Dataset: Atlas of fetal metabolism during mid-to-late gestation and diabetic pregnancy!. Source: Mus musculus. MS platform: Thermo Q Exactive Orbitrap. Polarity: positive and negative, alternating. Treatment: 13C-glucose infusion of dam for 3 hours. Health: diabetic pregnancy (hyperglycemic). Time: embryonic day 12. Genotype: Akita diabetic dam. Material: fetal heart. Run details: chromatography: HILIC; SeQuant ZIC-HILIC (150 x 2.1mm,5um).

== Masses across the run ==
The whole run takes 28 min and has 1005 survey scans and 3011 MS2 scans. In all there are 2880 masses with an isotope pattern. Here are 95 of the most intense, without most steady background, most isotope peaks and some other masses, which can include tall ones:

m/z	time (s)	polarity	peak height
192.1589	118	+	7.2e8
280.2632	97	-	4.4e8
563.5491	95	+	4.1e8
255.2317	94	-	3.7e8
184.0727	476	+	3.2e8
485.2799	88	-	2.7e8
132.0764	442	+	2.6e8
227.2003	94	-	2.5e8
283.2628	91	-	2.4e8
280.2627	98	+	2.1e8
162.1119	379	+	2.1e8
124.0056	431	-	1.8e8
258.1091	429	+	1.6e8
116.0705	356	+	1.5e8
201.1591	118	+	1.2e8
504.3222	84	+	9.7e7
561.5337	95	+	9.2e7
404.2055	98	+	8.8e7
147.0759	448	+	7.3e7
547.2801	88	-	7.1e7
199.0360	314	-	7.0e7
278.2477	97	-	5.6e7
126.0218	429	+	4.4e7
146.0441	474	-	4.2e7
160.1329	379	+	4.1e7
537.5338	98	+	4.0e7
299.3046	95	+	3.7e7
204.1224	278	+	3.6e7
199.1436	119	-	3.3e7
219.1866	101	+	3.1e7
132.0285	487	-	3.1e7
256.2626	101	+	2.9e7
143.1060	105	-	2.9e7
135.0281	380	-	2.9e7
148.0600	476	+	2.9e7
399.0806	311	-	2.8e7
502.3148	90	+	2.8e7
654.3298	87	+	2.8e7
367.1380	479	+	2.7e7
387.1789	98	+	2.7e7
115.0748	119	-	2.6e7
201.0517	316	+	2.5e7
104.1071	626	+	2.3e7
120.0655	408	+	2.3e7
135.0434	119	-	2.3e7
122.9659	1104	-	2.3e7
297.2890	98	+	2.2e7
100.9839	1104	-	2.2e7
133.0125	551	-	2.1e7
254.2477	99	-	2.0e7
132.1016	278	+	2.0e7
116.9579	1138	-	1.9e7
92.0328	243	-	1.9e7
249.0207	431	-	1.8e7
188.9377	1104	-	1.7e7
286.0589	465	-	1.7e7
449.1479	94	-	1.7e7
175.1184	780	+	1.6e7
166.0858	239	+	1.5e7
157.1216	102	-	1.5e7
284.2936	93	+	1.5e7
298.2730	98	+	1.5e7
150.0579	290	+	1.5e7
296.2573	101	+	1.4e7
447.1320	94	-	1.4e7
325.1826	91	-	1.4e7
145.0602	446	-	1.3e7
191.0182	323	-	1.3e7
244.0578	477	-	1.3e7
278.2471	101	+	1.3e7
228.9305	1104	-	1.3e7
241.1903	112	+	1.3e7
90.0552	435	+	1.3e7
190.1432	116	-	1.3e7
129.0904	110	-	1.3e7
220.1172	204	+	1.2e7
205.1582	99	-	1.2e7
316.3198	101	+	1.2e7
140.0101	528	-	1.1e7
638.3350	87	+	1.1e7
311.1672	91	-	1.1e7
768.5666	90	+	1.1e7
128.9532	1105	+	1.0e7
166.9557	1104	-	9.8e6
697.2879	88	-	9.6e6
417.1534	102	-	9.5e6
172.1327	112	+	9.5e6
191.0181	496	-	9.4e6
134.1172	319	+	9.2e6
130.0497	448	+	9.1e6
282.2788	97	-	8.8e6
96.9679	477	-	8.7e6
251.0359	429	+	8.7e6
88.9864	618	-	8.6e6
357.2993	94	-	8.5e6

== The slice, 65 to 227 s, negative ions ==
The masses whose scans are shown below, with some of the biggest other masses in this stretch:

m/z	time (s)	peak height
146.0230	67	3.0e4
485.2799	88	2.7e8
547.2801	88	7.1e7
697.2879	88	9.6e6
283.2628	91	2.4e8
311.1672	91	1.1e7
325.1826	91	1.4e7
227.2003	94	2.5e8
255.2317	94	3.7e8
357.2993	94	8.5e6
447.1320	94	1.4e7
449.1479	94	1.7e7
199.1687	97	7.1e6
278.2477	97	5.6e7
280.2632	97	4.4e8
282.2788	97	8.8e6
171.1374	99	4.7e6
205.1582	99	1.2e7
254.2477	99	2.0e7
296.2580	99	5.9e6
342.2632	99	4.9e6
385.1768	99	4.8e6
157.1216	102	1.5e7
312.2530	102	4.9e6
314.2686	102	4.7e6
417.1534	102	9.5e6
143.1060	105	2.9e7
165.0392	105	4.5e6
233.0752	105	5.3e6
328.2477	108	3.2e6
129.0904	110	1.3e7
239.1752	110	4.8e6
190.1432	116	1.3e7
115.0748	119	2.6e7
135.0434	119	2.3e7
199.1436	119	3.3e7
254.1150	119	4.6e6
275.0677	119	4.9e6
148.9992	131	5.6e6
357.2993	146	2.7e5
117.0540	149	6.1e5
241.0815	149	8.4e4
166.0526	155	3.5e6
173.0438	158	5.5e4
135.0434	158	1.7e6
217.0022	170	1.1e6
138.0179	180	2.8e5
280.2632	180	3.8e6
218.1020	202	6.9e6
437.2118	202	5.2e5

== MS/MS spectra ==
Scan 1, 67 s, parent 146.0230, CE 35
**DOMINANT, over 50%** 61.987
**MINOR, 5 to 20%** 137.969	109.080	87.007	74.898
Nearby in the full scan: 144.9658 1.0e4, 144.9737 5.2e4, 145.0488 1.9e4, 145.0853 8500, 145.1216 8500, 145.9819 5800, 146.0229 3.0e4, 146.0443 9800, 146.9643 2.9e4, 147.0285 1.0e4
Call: Likely inorganic or metal-containing ion. (p = 0.65)

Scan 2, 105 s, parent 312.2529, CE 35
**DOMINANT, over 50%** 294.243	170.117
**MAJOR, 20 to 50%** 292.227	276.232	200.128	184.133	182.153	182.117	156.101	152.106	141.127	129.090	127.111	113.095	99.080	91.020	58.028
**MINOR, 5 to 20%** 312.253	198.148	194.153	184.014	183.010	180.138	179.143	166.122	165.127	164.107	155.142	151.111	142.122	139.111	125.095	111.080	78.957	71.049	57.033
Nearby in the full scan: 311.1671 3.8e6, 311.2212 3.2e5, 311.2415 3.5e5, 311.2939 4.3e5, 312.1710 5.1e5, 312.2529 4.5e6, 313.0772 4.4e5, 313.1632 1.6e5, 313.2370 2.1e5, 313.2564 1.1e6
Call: Ion C18H34NO3-, likely [M-H]- of C18H35NO3; structure open.

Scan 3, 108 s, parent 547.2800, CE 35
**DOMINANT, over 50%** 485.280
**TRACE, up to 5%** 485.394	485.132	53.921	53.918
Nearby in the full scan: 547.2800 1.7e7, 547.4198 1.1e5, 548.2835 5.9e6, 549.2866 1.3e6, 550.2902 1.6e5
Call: Tentative formulas, best first: C32H39N2O6-, score 0.26.

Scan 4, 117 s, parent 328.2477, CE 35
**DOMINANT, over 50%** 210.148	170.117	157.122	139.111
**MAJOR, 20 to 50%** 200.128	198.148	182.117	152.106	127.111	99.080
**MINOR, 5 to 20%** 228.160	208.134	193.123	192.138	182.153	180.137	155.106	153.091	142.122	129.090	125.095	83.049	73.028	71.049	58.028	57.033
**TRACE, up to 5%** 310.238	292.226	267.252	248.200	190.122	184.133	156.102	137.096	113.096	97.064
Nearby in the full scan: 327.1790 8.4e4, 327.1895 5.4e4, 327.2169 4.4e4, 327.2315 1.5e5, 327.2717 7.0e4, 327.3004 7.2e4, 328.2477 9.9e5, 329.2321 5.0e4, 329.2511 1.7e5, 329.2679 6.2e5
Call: Ion C18H34NO4-, likely [M-H]- of C18H35NO4; structure open. Much of the strong signal is not assigned to this ion.

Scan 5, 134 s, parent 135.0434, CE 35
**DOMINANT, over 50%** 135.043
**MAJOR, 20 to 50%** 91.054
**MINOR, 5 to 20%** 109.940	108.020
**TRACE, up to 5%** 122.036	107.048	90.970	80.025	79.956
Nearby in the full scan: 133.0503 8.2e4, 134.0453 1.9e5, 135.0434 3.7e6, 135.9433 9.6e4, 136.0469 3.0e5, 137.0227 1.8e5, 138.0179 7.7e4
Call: Mass differences fit CO2 to 91.054. Fragments with one fitting formula: 122.036 C5H4N3O-, 108.020 C4H2N3O-.

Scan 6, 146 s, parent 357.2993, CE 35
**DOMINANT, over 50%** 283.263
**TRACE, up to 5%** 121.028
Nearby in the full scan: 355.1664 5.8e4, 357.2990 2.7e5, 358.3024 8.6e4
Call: Ion formula C21H41O4-; adduct and structure open. A better scan would help confirm this.

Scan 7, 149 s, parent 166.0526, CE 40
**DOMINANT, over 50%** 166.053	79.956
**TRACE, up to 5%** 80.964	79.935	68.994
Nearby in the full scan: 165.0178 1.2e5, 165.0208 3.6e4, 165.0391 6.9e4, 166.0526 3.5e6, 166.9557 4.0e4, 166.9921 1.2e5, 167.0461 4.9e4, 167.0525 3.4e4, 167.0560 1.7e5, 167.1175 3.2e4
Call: Likely inorganic or metal-containing ion. A better scan would help confirm this. (p = 0.76)

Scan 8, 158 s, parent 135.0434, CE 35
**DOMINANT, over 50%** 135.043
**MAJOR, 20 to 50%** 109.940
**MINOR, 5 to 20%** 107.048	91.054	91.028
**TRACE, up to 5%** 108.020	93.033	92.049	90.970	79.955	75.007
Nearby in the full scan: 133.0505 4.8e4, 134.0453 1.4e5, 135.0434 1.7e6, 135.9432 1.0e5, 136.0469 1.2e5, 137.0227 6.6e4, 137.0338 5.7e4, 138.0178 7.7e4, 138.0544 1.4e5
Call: Mass differences fit CO to 107.048, CO2 to 91.054. Fragments with one fitting formula: 108.020 C4H2N3O-.

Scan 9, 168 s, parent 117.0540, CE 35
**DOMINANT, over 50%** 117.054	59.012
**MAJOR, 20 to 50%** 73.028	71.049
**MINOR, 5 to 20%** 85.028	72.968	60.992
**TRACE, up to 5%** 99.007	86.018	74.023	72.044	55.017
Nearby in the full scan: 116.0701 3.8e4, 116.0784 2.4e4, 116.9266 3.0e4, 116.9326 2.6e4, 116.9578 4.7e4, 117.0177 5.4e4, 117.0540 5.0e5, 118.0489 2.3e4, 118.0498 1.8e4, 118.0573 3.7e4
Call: Mass differences fit CH2O2 to 71.049, C4H8 to 60.992.

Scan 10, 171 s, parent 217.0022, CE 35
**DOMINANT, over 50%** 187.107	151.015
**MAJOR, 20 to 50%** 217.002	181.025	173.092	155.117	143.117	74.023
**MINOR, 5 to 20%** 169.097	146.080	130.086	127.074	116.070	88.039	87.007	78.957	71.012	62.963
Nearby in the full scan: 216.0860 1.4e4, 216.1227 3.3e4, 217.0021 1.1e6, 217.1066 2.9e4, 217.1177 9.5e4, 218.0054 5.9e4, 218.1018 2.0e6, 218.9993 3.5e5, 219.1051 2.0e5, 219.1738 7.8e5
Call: Tentative composition C7H6ClN2O4-. Much of the strong signal is not assigned to this ion.

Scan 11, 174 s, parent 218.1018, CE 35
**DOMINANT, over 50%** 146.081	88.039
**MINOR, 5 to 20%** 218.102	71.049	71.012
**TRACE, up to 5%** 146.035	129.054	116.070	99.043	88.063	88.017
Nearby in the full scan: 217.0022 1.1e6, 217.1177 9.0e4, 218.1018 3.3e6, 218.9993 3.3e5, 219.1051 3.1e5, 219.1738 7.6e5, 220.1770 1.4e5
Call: Best structure, with high confidence: pantothenic acid, CC(C)(CO)C(O)C(=O)NCCC(=O)O (C9H17NO5, [M-H]-).

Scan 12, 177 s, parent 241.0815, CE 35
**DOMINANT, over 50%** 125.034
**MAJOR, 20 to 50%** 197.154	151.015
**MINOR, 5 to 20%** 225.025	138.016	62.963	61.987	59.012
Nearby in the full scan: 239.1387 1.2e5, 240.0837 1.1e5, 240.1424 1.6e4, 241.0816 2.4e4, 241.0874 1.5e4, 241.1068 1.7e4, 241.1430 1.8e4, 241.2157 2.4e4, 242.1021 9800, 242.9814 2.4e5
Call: Tentatively Thymidine, Cc1cn(C2CC(O)C(CO)O2)c(=O)[nH]c1=O (C10H14N2O5, [M-H]-). (p = 0.70) The spectrum may be mixed.
Possible structures for C10H14N2O5 [M-H]- (probability):
  Thymidine, Cc1cn(C2CC(O)C(CO)O2)c(=O)[nH]c1=O: 70%
  something else: 30%

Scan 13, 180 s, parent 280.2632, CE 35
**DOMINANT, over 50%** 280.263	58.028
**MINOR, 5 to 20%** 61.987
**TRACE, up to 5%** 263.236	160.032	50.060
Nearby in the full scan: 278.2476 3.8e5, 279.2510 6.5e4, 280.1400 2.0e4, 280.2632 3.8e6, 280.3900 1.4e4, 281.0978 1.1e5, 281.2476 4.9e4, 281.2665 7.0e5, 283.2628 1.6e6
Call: Ion formula C18H34NO-; adduct and structure open. Much of the strong signal is not assigned to this ion.

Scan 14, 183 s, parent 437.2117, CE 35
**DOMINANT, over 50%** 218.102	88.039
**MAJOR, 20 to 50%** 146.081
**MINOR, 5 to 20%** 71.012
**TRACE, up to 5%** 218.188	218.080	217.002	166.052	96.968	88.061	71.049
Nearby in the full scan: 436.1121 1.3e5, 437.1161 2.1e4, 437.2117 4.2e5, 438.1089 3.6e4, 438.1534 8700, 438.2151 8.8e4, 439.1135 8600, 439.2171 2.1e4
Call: Comes out with scan 11, and together they fit one molecule, C9H17NO5, as [M-H]- there and [2M-H]- here. So this ion is probably C18H33N2O10-.

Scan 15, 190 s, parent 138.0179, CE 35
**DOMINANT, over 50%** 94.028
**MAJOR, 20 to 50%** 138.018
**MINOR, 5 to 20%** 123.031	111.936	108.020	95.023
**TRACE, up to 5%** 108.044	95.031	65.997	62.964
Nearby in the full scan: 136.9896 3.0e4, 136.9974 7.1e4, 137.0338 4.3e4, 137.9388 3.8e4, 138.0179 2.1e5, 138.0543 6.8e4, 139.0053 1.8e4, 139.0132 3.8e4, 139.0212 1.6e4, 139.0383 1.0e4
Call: Mass differences fit CO2 to 94.028. Fragments with one fitting formula: 108.020 C4H2N3O-.

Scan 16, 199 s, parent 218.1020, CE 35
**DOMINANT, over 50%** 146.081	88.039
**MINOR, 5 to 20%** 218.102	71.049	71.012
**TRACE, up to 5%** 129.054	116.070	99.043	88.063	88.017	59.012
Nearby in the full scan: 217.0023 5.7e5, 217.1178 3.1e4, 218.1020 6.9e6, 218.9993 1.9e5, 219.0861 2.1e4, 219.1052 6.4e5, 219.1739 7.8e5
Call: Best structure, with high confidence: pantothenic acid, CC(C)(CO)C(O)C(=O)NCCC(=O)O (C9H17NO5, [M-H]-).

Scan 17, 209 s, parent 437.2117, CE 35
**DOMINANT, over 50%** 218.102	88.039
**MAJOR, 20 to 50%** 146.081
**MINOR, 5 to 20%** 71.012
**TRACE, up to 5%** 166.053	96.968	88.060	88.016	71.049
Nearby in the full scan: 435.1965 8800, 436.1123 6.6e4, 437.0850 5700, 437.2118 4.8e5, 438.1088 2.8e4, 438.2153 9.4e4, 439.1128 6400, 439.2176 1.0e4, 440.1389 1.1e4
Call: This mass peaks at the same time as that of scan 11, and the two masses fit one molecule, C9H17NO5, as [M-H]- there and [2M-H]- here. The ion is then C18H33N2O10-.

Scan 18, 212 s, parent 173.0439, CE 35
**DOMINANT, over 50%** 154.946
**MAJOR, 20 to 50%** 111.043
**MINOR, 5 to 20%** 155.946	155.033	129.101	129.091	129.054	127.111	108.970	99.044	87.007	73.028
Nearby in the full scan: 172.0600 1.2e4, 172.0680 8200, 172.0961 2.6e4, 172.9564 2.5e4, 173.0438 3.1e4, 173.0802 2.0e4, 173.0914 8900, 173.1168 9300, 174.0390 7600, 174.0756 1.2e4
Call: Not annotated. The spectrum may be mixed.

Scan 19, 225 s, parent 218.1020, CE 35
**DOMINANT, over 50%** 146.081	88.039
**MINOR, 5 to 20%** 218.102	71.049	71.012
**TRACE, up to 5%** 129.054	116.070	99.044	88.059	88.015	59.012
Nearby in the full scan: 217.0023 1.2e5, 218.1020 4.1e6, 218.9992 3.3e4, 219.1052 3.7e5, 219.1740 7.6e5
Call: Best structure, with high confidence: pantothenic acid, CC(C)(CO)C(O)C(=O)NCCC(=O)O (C9H17NO5, [M-H]-).

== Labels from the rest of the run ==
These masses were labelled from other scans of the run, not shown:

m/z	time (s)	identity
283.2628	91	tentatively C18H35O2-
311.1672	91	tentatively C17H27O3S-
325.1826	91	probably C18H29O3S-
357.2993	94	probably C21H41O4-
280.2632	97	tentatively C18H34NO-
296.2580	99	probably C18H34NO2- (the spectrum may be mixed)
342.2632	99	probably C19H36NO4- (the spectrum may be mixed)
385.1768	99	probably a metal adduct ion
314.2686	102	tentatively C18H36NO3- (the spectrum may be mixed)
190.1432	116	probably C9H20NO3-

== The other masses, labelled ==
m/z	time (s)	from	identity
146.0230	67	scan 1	probably an inorganic or metal-containing ion
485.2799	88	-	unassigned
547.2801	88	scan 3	unassigned
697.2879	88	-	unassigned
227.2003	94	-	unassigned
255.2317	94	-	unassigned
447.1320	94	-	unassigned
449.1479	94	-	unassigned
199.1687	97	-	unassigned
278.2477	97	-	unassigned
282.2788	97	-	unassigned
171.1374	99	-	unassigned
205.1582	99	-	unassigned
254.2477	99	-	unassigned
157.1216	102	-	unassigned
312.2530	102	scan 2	probably C18H35NO3 [M-H]-
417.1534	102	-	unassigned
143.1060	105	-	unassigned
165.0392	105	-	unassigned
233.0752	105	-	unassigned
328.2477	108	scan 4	probably C18H35NO4 [M-H]- (the spectrum may be mixed)
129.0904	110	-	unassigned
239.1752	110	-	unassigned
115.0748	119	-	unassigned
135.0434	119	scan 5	unassigned
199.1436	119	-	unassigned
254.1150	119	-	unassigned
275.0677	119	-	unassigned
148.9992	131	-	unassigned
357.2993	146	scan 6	probably C21H41O4-
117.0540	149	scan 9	unassigned
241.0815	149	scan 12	tentatively Thymidine, C10H14N2O5 [M-H]- (the spectrum may be mixed)
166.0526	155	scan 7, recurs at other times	probably an inorganic or metal-containing ion (perhaps background, or a peak's tail)
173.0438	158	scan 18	unassigned
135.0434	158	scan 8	unassigned
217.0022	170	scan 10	tentatively C7H6ClN2O4- (the spectrum may be mixed)
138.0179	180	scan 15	unassigned
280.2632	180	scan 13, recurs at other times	probably C18H34NO- (the spectrum may be mixed) (perhaps background, or a peak's tail)
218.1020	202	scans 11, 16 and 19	likely pantothenic acid, C9H17NO5 [M-H]-
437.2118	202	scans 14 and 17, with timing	probably [2M-H]- of the molecule that gives 218.1020 (likely pantothenic acid)

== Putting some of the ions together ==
- At 202 s, 2 masses probably come from one molecule, likely pantothenic acid (C9H17NO5): 218.1020 [M-H]- and 437.2118 [2M-H]-.